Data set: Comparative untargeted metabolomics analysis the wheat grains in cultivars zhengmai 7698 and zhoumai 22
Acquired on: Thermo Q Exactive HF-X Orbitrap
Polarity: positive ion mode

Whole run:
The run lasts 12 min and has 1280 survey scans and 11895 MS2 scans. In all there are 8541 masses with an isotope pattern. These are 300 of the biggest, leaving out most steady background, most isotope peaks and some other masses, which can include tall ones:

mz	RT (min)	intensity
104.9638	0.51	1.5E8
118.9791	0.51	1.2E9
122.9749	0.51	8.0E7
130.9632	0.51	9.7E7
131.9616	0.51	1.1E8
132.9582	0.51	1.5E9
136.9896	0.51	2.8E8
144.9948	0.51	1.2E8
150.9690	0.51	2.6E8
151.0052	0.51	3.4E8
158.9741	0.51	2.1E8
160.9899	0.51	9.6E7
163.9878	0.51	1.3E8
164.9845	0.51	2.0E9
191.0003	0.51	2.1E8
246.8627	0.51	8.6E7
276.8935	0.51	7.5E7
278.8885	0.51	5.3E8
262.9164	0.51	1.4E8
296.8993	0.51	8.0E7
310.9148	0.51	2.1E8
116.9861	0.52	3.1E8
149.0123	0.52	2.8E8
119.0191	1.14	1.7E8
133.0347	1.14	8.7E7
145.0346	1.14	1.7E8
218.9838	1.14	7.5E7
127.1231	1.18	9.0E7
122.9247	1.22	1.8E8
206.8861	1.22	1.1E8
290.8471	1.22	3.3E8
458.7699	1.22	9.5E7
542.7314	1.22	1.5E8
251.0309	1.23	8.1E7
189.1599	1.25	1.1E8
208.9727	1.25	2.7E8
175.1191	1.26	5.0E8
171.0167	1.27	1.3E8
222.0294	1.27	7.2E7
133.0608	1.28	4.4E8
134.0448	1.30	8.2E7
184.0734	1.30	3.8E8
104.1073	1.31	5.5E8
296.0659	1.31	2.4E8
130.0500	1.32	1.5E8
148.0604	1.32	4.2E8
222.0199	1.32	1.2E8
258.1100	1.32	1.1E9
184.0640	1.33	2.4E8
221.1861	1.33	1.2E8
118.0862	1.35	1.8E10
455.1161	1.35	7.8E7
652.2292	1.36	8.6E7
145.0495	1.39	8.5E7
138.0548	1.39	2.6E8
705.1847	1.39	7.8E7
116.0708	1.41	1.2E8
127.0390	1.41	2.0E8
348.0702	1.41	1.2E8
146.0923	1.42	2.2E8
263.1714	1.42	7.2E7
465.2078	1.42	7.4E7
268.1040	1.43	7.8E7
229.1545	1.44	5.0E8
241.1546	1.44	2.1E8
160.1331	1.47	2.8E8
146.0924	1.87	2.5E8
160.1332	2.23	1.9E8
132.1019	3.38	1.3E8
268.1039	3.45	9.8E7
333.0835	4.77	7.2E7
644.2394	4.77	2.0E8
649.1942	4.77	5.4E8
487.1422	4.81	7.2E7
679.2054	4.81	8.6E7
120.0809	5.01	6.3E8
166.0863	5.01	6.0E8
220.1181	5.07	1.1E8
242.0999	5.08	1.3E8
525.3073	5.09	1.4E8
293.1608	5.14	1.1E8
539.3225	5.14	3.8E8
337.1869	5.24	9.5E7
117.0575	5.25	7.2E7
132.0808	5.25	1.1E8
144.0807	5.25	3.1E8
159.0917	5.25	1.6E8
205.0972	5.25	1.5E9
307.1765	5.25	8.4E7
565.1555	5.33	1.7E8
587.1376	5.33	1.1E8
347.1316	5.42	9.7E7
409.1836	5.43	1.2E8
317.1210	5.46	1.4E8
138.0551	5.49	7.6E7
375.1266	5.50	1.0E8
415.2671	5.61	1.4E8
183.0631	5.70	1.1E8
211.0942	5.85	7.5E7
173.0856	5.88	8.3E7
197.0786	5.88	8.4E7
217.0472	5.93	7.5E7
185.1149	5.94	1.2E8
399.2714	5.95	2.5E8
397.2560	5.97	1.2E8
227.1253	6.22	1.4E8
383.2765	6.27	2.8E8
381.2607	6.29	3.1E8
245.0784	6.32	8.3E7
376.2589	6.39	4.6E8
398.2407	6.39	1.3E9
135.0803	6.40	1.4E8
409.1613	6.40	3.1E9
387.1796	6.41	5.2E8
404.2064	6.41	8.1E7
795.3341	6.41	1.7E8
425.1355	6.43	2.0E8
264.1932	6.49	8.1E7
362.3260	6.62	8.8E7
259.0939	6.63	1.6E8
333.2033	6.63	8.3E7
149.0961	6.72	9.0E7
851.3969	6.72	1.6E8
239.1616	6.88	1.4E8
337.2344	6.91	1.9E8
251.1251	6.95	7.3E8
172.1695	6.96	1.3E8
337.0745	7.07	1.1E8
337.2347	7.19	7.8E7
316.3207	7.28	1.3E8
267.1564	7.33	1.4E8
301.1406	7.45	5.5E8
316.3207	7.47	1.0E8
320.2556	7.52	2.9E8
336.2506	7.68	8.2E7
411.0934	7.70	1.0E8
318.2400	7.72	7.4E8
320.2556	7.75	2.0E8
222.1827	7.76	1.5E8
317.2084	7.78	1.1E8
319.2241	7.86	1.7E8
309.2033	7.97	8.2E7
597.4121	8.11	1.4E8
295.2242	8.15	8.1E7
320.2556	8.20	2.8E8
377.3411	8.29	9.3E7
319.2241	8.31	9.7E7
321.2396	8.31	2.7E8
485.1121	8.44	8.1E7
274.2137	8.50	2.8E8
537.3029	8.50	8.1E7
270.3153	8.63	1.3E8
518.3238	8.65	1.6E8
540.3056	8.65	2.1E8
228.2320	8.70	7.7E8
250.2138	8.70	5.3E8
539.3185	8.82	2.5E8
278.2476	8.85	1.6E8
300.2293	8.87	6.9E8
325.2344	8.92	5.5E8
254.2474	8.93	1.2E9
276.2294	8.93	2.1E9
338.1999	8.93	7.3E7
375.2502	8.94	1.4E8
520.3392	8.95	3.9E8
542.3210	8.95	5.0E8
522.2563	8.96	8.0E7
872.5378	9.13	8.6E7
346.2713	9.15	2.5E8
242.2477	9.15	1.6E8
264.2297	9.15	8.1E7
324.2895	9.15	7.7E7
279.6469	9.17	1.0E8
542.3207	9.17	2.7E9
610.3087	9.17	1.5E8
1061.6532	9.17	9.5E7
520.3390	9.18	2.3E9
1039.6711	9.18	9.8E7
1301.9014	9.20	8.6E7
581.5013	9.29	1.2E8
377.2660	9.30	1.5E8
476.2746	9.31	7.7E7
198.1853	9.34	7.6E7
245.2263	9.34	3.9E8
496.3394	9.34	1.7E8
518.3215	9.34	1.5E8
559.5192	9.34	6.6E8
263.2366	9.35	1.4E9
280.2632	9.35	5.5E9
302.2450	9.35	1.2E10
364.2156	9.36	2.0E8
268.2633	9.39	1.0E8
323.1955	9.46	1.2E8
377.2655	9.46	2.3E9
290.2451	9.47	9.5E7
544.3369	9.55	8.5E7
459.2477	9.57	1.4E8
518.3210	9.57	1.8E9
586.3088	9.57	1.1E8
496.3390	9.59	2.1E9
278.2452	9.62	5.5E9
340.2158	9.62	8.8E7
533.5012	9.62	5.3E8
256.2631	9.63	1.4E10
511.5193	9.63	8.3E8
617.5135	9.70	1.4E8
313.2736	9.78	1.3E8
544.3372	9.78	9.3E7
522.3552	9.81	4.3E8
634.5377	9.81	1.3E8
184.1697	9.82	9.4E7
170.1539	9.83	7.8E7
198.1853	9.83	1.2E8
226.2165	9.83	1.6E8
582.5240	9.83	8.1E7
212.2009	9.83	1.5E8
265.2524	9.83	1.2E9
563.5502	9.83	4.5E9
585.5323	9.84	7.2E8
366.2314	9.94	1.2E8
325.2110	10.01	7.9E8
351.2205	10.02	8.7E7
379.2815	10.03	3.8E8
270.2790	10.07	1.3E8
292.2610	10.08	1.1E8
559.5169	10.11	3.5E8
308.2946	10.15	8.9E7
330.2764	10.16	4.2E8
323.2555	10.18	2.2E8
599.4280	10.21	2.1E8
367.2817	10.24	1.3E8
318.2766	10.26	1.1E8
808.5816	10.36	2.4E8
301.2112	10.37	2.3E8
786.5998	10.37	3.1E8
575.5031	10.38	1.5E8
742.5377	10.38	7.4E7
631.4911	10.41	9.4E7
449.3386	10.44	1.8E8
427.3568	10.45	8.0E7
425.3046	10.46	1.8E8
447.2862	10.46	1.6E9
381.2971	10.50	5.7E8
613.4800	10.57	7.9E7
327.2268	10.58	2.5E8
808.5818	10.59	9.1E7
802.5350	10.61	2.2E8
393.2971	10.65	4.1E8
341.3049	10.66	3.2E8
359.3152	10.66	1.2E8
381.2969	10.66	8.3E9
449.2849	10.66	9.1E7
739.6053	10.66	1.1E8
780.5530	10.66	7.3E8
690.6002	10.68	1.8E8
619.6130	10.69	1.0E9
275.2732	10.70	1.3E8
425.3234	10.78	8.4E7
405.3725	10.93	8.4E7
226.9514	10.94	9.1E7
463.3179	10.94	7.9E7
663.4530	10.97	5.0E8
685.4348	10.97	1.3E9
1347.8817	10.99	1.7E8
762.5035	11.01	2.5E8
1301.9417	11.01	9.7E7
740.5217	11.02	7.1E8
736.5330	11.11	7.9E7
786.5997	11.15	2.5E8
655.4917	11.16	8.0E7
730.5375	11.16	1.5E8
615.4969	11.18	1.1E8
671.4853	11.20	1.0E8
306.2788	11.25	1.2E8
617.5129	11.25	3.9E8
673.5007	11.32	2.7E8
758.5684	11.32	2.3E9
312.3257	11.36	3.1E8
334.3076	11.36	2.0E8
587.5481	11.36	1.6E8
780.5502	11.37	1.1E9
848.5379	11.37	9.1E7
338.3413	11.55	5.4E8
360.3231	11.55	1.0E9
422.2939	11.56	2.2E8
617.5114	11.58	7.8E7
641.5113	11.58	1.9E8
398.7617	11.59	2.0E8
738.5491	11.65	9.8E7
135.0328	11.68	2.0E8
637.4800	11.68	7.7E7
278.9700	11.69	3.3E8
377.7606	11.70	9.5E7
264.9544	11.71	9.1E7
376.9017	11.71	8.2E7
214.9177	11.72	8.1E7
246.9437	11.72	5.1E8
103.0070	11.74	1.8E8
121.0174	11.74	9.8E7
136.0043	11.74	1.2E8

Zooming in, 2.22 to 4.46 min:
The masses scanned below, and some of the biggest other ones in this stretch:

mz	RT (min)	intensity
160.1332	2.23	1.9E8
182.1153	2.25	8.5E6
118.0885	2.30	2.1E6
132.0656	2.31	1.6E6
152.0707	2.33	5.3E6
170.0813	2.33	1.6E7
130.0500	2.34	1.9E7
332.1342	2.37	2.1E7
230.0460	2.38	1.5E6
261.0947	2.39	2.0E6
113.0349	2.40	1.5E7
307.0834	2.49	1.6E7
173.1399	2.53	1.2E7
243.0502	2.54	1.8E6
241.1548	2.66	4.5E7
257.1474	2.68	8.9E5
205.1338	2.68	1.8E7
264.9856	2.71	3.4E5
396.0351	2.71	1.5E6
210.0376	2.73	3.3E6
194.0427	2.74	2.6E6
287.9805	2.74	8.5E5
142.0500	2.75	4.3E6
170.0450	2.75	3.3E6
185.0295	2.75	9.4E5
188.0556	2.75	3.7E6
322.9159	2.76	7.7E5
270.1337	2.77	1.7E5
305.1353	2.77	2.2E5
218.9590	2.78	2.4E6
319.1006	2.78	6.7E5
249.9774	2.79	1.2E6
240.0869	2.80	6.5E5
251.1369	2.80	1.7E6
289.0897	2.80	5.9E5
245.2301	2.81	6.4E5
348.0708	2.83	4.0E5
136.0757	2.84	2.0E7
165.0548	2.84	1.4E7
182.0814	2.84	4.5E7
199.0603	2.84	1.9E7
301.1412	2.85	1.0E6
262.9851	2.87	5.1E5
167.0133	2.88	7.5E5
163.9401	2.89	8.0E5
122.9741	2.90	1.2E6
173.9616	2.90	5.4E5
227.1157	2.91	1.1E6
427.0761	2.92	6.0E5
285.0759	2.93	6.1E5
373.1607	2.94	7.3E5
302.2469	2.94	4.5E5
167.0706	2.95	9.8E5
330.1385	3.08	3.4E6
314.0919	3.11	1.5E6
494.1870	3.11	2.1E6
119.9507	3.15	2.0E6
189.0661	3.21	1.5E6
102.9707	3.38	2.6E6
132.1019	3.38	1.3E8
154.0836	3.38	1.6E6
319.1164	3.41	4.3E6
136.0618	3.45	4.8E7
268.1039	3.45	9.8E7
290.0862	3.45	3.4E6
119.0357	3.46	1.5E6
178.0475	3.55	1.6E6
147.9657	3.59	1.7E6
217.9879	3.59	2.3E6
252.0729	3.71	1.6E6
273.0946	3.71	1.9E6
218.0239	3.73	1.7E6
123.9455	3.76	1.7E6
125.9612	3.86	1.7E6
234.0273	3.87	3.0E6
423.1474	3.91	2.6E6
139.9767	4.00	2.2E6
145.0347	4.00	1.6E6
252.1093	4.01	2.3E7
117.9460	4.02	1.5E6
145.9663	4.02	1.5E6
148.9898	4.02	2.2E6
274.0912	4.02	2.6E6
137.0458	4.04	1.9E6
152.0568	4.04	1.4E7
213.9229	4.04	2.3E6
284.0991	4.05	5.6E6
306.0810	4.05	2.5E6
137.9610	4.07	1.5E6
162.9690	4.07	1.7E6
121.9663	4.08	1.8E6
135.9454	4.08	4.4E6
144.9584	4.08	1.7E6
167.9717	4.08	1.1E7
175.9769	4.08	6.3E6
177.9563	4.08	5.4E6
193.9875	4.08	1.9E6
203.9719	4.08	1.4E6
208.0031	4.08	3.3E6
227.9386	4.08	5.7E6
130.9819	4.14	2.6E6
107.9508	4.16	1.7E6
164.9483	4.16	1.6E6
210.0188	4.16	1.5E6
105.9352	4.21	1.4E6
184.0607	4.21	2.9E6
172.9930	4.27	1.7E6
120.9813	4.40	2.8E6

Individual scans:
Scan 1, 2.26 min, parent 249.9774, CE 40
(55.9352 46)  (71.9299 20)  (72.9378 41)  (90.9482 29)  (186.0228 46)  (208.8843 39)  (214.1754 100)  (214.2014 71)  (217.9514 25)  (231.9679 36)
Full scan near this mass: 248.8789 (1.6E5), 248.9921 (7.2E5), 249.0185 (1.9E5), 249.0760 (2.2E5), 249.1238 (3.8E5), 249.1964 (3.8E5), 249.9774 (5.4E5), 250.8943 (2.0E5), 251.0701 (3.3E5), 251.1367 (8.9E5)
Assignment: Reads as inorganic or metal-containing ion.

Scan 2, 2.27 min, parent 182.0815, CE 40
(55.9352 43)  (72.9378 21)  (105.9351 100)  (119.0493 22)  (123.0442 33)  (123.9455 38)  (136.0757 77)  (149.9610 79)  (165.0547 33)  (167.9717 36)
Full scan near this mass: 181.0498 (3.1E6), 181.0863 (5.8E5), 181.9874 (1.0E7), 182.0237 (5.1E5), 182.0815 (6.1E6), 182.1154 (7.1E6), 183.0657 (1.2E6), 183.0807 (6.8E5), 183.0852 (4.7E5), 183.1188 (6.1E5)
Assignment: C9H12NO3+; most likely C9H11NO3 as [M+H]+. No structure assigned. Much of the strong signal is not assigned to this ion. The spectrum may be mixed.

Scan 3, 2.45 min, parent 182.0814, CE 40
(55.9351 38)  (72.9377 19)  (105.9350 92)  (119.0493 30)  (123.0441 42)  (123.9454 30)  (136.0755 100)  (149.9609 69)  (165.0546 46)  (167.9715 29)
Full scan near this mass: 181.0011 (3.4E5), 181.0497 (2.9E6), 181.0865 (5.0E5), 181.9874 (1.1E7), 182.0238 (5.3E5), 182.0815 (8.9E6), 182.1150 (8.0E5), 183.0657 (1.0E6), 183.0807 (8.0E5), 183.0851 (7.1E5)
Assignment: Tentatively Tyrosine, NC(Cc1ccc(O)cc1)C(=O)O (C9H11NO3, [M+H]+). Much of the strong signal is not assigned to this ion. The spectrum may be mixed.

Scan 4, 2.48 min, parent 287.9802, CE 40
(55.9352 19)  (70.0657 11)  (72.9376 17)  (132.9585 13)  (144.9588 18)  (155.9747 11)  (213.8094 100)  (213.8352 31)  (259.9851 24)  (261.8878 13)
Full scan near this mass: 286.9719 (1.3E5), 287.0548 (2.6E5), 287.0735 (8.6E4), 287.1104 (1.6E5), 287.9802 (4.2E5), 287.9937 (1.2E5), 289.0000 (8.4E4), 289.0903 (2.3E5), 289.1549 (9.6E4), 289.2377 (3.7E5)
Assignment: Reads as inorganic or metal-containing ion.

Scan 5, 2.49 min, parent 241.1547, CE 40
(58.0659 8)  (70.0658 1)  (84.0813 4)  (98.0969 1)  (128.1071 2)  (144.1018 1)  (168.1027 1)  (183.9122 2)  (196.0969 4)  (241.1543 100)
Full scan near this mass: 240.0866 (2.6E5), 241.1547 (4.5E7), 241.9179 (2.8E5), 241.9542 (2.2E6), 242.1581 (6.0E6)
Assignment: Composition C12H21N2O3+; not identified further. Class: Carboxylic acids and derivatives.
Peak formulas, by exact mass:
- 241.1543: C12H21N2O3+ precursor
- 196.0969: C10H14NO3+ (C2H7N lost)
- 168.1027: C9H14NO2+ (C3H7NO lost)
- 144.1018: C7H14NO2+ (C5H7NO lost)
- 128.1071: C7H14NO+
- 98.0969: C6H12N+
- 84.0813: C5H10N+
- 70.0658: C4H8N+
- 58.0659: C3H8N+

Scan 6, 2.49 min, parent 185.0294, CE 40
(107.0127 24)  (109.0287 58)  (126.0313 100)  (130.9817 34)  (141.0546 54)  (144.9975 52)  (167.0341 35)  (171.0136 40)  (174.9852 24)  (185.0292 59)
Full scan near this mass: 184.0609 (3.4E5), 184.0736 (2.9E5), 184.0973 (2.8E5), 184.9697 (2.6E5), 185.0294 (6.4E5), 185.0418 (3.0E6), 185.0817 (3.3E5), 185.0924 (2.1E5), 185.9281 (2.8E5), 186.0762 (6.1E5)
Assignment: No confident formula. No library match. The spectrum may be mixed.

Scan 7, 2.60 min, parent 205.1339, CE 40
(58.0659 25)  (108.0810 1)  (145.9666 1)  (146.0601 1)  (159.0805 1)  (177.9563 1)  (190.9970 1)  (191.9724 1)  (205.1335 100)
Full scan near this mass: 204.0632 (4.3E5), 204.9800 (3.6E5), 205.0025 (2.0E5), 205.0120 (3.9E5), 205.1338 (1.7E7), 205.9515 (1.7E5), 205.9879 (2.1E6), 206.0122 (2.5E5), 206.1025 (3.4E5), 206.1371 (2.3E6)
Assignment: C12H17N2O+; most likely C12H16N2O as [M+H]+. No structure assigned.
Peak formulas, by exact mass:
- 205.1335: C12H17N2O+ precursor
- 58.0659: C3H8N+
Possible structures for C12H16N2O [M+H]+ (probability):
- 0.49 N-Methylcytisine, CN1CC2CC(C1)c1cccc(=O)n1C2
- 0.51 none of these

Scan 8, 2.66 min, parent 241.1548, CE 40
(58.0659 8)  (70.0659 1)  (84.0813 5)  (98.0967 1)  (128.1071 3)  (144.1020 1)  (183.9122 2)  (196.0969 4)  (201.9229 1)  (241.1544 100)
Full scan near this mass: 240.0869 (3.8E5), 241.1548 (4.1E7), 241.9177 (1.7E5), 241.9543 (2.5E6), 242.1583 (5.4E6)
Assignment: Composition C12H21N2O3+; not identified further. Class: Carboxylic acids and derivatives.
Peak formulas, by exact mass:
- 241.1544: C12H21N2O3+ precursor
- 196.0969: C10H14NO3+ (C2H7N lost)
- 144.1020: C7H14NO2+ (C5H7NO lost)
- 128.1071: C7H14NO+
- 98.0967: C6H12N+
- 84.0813: C5H10N+
- 70.0659: C4H8N+
- 58.0659: C3H8N+

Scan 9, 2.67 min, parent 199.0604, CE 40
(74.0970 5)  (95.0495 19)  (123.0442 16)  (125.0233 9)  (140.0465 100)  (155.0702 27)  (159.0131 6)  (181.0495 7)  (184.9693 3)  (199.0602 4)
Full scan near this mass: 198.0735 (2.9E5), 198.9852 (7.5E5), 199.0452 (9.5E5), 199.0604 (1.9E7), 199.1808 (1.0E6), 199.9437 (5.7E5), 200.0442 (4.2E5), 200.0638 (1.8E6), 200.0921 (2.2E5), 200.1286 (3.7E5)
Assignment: Putatively Syringic acid (C9H10O5, [M+H]+): COc1cc(C(=O)O)cc(OC)c1O.
Peak formulas, by exact mass:
- 199.0602: C9H11O5+ precursor
- 181.0495: C9H9O4+ (H2O lost)
- 155.0702: C8H11O3+ (CO2 lost)
- 140.0465: C7H8O3+•
- 125.0233: C6H5O3+ (C3H6O2 lost)
- 123.0442: C7H7O2+ (C2H4O3 lost)
- 95.0495: C6H7O+

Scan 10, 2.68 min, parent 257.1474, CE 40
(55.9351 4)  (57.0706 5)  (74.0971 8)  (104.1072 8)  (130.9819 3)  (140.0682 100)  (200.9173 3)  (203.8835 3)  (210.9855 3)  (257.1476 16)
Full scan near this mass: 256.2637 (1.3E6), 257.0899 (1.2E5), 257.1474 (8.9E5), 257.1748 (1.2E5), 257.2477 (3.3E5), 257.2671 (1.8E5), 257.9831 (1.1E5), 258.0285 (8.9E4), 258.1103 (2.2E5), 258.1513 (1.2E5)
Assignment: Composition C10H22N2NaO4+; not identified further.
Peak formulas, by exact mass:
- 257.1476: C10H22N2NaO4+ precursor
- 140.0682: C5H11NNaO2+
- 104.1072: C5H14NO+
- 74.0971: C4H12N+
- 57.0706: C4H9+

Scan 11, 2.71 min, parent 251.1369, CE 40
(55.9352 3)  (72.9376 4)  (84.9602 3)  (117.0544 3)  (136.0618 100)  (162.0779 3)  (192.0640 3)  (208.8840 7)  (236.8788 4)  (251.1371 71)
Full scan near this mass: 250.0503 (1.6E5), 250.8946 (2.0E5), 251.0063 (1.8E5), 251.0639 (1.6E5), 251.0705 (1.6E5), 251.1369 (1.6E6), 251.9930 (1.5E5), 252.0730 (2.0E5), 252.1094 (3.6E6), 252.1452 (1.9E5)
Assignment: Composition C11H20N2NaO3+; not identified further. Another ion of the same compound would help confirm this.

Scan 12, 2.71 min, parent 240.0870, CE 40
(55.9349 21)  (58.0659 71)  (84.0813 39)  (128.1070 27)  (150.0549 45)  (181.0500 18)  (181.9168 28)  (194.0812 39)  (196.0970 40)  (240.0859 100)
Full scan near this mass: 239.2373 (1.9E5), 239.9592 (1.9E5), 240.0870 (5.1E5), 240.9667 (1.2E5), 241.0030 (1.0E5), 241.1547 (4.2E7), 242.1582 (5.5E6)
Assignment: Ion formula probably C11H14NO5+.
Peak formulas, by exact mass:
- 240.0859: C11H14NO5+ precursor
- 196.0970: C10H14NO3+ (CO2 lost)
- 194.0812: C10H12NO3+ (CH2O2 lost)
- 181.0500: C9H9O4+ (C2H5NO lost)
- 150.0549: C8H8NO2+ (C3H6O3 lost)
- 84.0813: C5H10N+
- 58.0659: C3H8N+

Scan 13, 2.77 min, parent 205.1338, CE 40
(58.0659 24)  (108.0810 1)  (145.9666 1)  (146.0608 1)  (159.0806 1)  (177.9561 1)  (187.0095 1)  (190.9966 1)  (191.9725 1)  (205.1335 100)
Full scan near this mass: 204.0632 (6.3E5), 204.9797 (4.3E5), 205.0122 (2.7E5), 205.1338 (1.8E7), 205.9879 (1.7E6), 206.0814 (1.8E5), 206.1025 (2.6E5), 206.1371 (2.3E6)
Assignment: C12H17N2O+; most likely C12H16N2O as [M+H]+. No structure assigned.
Peak formulas, by exact mass:
- 205.1335: C12H17N2O+ precursor
- 58.0659: C3H8N+
Possible structures for C12H16N2O [M+H]+ (probability):
- 0.49 N-Methylcytisine, CN1CC2CC(C1)c1cccc(=O)n1C2
- 0.51 none of these

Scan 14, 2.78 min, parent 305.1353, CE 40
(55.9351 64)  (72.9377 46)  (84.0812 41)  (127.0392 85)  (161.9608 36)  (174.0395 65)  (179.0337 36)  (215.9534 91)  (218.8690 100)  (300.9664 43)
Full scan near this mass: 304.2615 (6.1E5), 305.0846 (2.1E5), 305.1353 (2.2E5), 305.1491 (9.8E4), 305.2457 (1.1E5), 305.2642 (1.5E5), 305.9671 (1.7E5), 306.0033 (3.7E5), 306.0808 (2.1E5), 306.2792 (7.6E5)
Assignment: Fragments with one fitting formula: 127.0392 C6H7O3+, 84.0812 C5H10N+. No confident formula. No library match. The spectrum may be mixed.

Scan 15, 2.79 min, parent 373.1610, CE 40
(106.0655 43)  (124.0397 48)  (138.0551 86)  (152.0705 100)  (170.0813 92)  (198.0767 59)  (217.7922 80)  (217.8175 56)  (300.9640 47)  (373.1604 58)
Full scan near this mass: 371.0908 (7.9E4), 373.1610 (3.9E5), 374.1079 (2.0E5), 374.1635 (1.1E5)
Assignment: Composition C16H25N2O8+; not identified further.
Peak formulas, by exact mass:
- 373.1604: C16H25N2O8+ precursor
- 198.0767: C9H12NO4+
- 170.0813: C8H12NO3+
- 152.0705: C8H10NO2+
- 138.0551: C7H8NO2+
- 124.0397: C6H6NO2+
- 106.0655: C7H8N+

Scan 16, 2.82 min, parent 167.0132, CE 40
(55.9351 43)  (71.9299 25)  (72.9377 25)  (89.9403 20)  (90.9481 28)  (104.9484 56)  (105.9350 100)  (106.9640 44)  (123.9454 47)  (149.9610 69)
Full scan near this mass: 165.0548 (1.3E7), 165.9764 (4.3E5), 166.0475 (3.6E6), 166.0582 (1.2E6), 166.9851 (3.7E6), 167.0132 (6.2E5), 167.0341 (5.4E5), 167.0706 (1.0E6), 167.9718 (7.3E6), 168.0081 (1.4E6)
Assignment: Reads as inorganic or metal-containing ion. The spectrum may be mixed.

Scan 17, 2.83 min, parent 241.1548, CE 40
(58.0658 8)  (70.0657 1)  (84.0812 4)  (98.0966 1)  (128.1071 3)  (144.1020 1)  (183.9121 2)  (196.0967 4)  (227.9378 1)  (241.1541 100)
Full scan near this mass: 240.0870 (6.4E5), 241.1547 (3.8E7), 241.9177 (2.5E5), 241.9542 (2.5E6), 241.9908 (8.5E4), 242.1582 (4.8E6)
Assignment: Composition C12H21N2O3+; not identified further. Class: Carboxylic acids and derivatives.
Peak formulas, by exact mass:
- 241.1541: C12H21N2O3+ precursor
- 196.0967: C10H14NO3+ (C2H7N lost)
- 144.1020: C7H14NO2+ (C5H7NO lost)
- 128.1071: C7H14NO+
- 98.0966: C6H12N+
- 84.0812: C5H10N+
- 70.0657: C4H8N+
- 58.0658: C3H8N+

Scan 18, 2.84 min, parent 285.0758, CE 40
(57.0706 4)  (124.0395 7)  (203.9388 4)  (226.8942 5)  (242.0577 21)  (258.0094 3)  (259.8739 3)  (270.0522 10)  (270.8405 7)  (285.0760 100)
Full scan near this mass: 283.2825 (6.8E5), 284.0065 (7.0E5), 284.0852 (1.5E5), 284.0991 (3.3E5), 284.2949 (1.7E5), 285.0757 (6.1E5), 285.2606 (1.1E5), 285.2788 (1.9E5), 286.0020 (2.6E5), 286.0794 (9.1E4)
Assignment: Tentatively Acacetin, COc1ccc(-c2cc(=O)c3c(O)cc(O)cc3o2)cc1 or a related isomer (C16H12O5, [M+H]+).

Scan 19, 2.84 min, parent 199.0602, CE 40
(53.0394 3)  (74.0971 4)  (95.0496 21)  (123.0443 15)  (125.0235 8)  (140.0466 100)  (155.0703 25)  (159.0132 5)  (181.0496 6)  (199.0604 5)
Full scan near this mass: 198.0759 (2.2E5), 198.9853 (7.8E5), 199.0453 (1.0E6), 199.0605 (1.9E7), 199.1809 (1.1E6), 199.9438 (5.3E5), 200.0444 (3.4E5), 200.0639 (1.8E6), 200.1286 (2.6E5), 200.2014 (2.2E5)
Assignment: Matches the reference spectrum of Syringic acid. Formula C9H10O5, ion [M+H]+, structure COc1cc(C(=O)O)cc(OC)c1O.
Peak formulas, by exact mass:
- 199.0604: C9H11O5+ precursor
- 181.0496: C9H9O4+ (H2O lost)
- 155.0703: C8H11O3+ (CO2 lost)
- 140.0466: C7H8O3+•
- 125.0235: C6H5O3+ (C3H6O2 lost)
- 123.0443: C7H7O2+ (C2H4O3 lost)
- 95.0496: C6H7O+

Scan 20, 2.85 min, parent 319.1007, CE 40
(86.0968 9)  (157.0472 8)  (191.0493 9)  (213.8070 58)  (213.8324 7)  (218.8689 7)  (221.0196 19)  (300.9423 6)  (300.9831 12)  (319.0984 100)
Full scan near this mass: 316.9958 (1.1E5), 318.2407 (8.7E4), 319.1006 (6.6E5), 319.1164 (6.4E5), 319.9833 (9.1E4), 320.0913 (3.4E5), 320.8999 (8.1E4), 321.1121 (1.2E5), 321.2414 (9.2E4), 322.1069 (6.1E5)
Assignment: Mass differences fit C6H10O5 to 157.0472. Fragments with one fitting formula: 86.0968 C5H12N+. No confident formula. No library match.

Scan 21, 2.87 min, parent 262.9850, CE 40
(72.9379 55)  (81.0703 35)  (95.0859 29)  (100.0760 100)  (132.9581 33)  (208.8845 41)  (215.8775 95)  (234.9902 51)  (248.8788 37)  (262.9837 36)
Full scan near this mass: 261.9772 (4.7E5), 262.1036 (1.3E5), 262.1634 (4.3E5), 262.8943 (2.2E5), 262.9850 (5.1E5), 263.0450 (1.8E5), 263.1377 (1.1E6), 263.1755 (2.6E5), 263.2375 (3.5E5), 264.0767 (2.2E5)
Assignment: Mass differences fit CO to 234.9902. No confident formula. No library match. The spectrum may be mixed.

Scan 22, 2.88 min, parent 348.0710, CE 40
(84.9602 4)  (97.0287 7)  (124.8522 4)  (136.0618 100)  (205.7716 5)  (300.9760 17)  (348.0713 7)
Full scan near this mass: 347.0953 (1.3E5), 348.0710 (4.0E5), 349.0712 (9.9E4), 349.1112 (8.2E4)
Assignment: Ion formula probably C10H15N5O7P+.
Peak formulas, by exact mass:
- 348.0713: C10H15N5O7P+ precursor
- 97.0287: C5H5O2+
Possible structures for C10H14N5O7P [M+H]+ (probability):
- 0.21 adenosine 5'-monophosphate, Nc1ncnc2c1ncn2C1OC(COP(=O)(O)O)C(O)C1O
- 0.05 2'-Adenylic acid, Nc1ncnc2c1ncn2C1OC(CO)C(O)C1OP(=O)(O)O
- 0.74 none of these

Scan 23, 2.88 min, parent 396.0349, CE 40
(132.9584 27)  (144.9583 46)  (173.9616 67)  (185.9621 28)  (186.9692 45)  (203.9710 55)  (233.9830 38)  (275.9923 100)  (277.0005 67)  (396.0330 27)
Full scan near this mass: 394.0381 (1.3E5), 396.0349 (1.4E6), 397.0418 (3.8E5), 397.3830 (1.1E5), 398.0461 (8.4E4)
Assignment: Reads as inorganic or metal-containing ion.

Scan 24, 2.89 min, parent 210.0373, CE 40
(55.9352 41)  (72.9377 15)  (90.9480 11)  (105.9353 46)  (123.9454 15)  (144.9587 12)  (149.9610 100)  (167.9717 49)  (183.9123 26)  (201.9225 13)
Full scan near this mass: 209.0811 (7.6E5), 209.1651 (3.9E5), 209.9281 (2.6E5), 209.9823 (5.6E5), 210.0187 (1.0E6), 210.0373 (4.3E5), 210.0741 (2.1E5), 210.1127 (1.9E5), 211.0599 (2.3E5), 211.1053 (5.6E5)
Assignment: Reads as inorganic or metal-containing ion. The spectrum may be mixed.

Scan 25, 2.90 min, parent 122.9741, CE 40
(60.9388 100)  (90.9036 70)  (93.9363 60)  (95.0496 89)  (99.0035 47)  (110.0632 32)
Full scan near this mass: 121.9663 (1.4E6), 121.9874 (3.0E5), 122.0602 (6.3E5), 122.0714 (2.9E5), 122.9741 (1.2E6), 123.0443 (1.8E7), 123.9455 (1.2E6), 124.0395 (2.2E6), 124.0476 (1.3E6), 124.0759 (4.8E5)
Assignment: Reads as inorganic or metal-containing ion. The spectrum may be mixed.

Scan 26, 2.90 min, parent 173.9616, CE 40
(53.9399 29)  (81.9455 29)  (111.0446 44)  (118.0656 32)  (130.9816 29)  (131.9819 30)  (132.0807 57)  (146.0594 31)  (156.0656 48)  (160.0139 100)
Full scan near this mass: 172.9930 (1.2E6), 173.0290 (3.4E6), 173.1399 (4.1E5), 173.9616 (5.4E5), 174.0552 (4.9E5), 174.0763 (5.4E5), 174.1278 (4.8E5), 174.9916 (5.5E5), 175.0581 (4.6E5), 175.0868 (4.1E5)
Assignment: No confident formula. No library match. The spectrum may be mixed.

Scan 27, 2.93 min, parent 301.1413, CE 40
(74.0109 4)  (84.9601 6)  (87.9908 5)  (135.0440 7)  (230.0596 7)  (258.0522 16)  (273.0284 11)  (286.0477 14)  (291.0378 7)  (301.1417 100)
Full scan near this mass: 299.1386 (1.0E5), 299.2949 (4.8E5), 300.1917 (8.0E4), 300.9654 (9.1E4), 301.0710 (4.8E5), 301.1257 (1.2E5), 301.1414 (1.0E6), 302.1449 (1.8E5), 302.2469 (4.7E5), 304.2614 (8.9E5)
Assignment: Composition C16H22NaO4+; not identified further. Another ion of the same compound would help confirm this.

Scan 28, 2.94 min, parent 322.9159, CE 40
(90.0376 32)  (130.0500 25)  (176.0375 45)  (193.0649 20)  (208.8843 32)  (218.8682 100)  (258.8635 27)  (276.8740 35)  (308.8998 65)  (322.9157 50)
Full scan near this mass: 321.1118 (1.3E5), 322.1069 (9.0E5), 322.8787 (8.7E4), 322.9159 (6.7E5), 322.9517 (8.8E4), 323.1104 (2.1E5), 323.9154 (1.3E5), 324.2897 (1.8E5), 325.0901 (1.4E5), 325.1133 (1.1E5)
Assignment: Reads as inorganic or metal-containing ion.

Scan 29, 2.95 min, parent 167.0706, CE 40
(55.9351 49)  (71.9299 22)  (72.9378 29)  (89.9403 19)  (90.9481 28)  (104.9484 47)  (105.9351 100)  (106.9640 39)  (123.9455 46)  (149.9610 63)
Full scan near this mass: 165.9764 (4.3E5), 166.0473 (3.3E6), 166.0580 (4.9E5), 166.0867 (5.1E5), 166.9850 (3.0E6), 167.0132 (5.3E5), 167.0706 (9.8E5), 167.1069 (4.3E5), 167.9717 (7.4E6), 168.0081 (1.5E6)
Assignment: Reads as inorganic or metal-containing ion. The spectrum may be mixed.

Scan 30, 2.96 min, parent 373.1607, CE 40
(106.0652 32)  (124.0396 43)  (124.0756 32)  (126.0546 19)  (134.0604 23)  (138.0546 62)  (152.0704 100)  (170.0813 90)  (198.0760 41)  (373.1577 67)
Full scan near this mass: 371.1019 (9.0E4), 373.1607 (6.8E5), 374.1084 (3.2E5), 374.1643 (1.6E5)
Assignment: Mass differences fit C8H13NO5 to 170.0813. Candidate ion formulas, none certain: C16H25N2O8+ 0.87. If right, neutral C16H24N2O8, [M+H]+. Assuming C16H25N2O8+: fragments: 198.0760 C9H12NO4+, 170.0813 C8H12NO3+, 152.0704 C8H10NO2+, 138.0546 C7H8NO2+, 134.0604 C8H8NO+, 126.0546 C6H8NO2+, 124.0756 C7H10NO+, 124.0396 C6H6NO2+, 106.0652 C7H8N+. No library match.

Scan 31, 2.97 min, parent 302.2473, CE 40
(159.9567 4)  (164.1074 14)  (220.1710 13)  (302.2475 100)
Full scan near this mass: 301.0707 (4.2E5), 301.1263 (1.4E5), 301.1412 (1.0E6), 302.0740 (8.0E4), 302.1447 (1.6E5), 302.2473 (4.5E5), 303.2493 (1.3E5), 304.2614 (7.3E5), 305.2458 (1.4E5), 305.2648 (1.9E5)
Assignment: Composition C20H32NO+; not identified further.
Peak formulas, by exact mass:
- 302.2475: C20H32NO+ precursor
- 220.1710: C14H22NO+ (C6H10 lost)
- 164.1074: C10H14NO+

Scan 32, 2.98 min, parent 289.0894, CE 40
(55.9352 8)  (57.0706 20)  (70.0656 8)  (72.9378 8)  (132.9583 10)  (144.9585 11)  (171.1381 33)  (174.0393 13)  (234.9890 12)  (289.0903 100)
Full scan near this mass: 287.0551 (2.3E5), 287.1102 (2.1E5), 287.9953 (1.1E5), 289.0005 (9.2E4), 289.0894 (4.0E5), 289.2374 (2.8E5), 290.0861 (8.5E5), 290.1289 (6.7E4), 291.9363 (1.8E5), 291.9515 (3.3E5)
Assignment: Fragments with one fitting formula: 70.0656 C4H8N+, 57.0706 C4H9+. No confident formula. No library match.

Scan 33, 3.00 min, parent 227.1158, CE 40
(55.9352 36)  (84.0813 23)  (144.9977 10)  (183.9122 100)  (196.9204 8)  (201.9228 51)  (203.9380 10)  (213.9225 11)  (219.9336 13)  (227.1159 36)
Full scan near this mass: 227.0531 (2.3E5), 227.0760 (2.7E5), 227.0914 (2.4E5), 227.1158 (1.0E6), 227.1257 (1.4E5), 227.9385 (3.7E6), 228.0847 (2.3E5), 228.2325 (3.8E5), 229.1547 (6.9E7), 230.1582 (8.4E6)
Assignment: Composition C12H16N2NaO+; not identified further. Another ion of the same compound would help confirm this. Much of the strong signal is not assigned to this ion. The spectrum may be mixed.

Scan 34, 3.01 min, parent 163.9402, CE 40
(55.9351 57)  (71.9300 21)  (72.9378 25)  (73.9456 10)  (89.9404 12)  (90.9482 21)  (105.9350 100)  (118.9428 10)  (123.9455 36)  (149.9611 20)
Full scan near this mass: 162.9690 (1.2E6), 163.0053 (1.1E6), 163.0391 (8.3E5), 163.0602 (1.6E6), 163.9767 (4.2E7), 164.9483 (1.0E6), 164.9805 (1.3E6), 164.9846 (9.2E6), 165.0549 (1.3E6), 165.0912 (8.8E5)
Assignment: Reads as inorganic or metal-containing ion. The spectrum may be mixed.

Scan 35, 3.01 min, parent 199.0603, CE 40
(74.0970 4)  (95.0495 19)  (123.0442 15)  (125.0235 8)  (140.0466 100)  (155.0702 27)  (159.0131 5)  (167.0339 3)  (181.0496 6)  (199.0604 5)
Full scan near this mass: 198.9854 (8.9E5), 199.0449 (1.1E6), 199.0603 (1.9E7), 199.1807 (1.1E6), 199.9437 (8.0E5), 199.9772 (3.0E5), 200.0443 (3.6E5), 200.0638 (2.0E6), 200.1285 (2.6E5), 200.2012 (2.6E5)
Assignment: Level 2: Syringic acid | C9H10O5 | [M+H]+ | COc1cc(C(=O)O)cc(OC)c1O.
Peak formulas, by exact mass:
- 199.0604: C9H11O5+ precursor
- 181.0496: C9H9O4+ (H2O lost)
- 167.0339: C8H7O4+ (CH4O lost)
- 155.0702: C8H11O3+ (CO2 lost)
- 140.0466: C7H8O3+•
- 125.0235: C6H5O3+ (C3H6O2 lost)
- 123.0442: C7H7O2+ (C2H4O3 lost)
- 95.0495: C6H7O+

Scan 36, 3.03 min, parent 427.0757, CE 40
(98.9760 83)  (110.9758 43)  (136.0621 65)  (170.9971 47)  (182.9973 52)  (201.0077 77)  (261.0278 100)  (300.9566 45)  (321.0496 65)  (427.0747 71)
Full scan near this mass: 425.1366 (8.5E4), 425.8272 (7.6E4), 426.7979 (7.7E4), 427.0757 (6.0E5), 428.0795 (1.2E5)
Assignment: Fragments with one fitting formula: 136.0621 C5H6N5+. No confident formula. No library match.

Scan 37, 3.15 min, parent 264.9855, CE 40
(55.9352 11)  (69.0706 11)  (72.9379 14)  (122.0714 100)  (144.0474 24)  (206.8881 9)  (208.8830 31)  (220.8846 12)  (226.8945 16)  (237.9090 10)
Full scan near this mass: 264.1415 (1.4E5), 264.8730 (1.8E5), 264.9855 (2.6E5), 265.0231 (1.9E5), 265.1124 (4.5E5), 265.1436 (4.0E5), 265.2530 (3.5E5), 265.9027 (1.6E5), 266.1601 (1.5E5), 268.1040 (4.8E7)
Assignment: No confident formula. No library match. The spectrum may be mixed.

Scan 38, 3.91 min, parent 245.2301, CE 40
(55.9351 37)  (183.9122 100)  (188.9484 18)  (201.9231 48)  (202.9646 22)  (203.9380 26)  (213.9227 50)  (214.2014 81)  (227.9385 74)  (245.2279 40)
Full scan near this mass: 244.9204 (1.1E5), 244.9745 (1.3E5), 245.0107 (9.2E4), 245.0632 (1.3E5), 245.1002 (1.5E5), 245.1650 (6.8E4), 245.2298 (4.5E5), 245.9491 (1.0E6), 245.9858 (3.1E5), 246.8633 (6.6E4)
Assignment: No confident formula. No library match. The spectrum may be mixed.

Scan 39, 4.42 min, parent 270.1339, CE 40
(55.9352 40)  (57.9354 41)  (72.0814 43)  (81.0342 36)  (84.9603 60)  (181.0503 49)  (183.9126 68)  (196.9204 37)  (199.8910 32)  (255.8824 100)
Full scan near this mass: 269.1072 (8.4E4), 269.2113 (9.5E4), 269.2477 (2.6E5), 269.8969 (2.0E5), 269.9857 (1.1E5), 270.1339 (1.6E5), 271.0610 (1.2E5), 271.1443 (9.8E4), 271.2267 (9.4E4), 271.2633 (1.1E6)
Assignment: Fragments with one fitting formula: 81.0342 C5H5O+, 72.0814 C4H10N+. No confident formula. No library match. The spectrum may be mixed.

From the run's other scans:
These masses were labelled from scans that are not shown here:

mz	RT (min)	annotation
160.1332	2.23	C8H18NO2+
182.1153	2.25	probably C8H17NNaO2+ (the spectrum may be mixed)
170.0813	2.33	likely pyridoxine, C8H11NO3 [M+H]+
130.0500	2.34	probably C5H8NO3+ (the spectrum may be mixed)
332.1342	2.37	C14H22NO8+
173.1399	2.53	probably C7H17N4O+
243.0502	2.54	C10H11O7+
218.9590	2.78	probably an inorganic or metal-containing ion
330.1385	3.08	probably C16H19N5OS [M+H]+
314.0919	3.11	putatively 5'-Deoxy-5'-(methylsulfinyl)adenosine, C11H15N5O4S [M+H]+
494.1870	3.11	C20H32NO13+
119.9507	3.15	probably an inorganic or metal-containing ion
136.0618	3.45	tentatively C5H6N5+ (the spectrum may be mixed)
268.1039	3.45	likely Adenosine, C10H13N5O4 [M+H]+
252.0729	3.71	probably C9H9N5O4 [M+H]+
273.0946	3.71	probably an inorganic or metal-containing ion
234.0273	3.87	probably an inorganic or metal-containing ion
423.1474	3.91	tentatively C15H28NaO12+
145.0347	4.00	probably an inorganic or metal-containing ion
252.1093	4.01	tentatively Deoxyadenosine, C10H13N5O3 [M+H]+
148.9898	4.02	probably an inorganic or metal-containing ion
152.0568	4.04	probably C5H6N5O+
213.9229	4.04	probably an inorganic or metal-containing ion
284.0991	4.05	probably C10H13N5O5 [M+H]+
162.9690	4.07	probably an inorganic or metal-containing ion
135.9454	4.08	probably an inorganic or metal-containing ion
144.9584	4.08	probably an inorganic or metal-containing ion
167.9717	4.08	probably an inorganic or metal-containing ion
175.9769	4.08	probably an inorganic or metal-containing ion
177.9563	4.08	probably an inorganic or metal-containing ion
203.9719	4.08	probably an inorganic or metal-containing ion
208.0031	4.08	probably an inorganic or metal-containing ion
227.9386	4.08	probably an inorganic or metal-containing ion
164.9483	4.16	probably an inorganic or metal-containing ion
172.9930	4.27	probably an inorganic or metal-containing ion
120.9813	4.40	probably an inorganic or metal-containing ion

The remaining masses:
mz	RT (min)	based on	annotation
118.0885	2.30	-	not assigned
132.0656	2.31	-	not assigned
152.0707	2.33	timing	probably [M+H-H2O]+ of the molecule that gives 170.0813 (likely pyridoxine)
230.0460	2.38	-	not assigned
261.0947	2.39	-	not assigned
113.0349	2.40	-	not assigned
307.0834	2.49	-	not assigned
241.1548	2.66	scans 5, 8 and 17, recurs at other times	C12H21N2O3+ (perhaps background, or a peak's tail)
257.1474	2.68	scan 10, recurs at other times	C10H22N2NaO4+ (perhaps background, or a peak's tail)
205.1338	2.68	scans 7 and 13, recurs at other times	probably C12H16N2O [M+H]+ (perhaps background, or a peak's tail)
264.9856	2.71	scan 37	not assigned
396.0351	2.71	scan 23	probably an inorganic or metal-containing ion
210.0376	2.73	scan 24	probably an inorganic or metal-containing ion
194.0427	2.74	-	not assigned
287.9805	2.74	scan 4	probably an inorganic or metal-containing ion
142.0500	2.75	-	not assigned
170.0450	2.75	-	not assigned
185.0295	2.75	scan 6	not assigned
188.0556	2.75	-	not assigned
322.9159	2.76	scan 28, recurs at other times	probably an inorganic or metal-containing ion (perhaps background, or a peak's tail)
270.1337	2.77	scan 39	not assigned
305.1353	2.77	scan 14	not assigned
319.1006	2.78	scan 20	not assigned
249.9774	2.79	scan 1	probably an inorganic or metal-containing ion
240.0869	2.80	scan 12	tentatively C11H14NO5+
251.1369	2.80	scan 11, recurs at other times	probably C11H20N2NaO3+ (perhaps background, or a peak's tail)
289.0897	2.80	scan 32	not assigned
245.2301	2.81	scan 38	not assigned
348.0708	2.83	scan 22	tentatively C10H15N5O7P+
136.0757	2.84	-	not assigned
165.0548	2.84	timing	probably [M+H-NH3]+ of the molecule that gives 182.0814 (tentatively Tyrosine)
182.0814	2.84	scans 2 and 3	tentatively Tyrosine, C9H11NO3 [M+H]+ (the spectrum may be mixed)
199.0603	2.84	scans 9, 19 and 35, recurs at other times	putatively Syringic acid, C9H10O5 [M+H]+ (perhaps background, or a peak's tail)
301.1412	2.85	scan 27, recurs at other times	probably C16H22NaO4+ (perhaps background, or a peak's tail)
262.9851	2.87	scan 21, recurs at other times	not assigned (perhaps background, or a peak's tail)
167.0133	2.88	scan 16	probably an inorganic or metal-containing ion
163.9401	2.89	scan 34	probably an inorganic or metal-containing ion
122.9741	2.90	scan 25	probably an inorganic or metal-containing ion
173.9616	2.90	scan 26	not assigned
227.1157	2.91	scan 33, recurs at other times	probably C12H16N2NaO+ (the spectrum may be mixed) (perhaps background, or a peak's tail)
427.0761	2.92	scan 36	not assigned
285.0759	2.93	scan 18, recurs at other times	tentatively Acacetin or an isomer, C16H12O5 [M+H]+ (perhaps background, or a peak's tail)
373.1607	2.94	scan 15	C16H25N2O8+
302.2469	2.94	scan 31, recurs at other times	C20H32NO+ (perhaps background, or a peak's tail)
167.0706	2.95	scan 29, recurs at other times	probably an inorganic or metal-containing ion (perhaps background, or a peak's tail)
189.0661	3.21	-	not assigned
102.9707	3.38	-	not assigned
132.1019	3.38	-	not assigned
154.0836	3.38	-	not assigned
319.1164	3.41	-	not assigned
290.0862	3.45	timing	probably [M+Na]+ of the molecule that gives 268.1039 (likely Adenosine)
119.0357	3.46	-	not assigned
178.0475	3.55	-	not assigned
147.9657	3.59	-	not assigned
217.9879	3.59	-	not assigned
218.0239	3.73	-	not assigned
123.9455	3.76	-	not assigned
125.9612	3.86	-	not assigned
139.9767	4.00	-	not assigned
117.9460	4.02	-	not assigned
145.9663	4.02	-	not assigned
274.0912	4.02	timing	probably [M+Na]+ of the molecule that gives 252.1093 (tentatively Deoxyadenosine)
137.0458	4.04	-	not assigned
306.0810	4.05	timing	probably [M+Na]+ of the molecule that gives 284.0991 (C10H13N5O5)
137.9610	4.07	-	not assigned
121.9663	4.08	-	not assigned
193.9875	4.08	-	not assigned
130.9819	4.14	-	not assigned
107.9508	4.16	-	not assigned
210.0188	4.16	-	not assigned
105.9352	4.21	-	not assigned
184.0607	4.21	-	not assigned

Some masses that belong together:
- At 2.33 min, 2 masses probably come from one molecule, likely pyridoxine (C8H11NO3): 170.0813 [M+H]+ and 152.0707 [M+H-H2O]+.
- At 2.84 min, 2 masses probably come from one molecule, tentatively Tyrosine (C9H11NO3): 182.0814 [M+H]+ and 165.0548 [M+H-NH3]+.
- At 3.45 min, 2 masses probably come from one molecule, likely Adenosine (C10H13N5O4): 268.1039 [M+H]+ and 290.0862 [M+Na]+.
- At 4.01 min, 2 masses probably come from one molecule, tentatively Deoxyadenosine (C10H13N5O3): 252.1093 [M+H]+ and 274.0912 [M+Na]+.
- At 4.05 min, 2 masses probably come from one molecule, C10H13N5O5: 284.0991 [M+H]+ and 306.0810 [M+Na]+.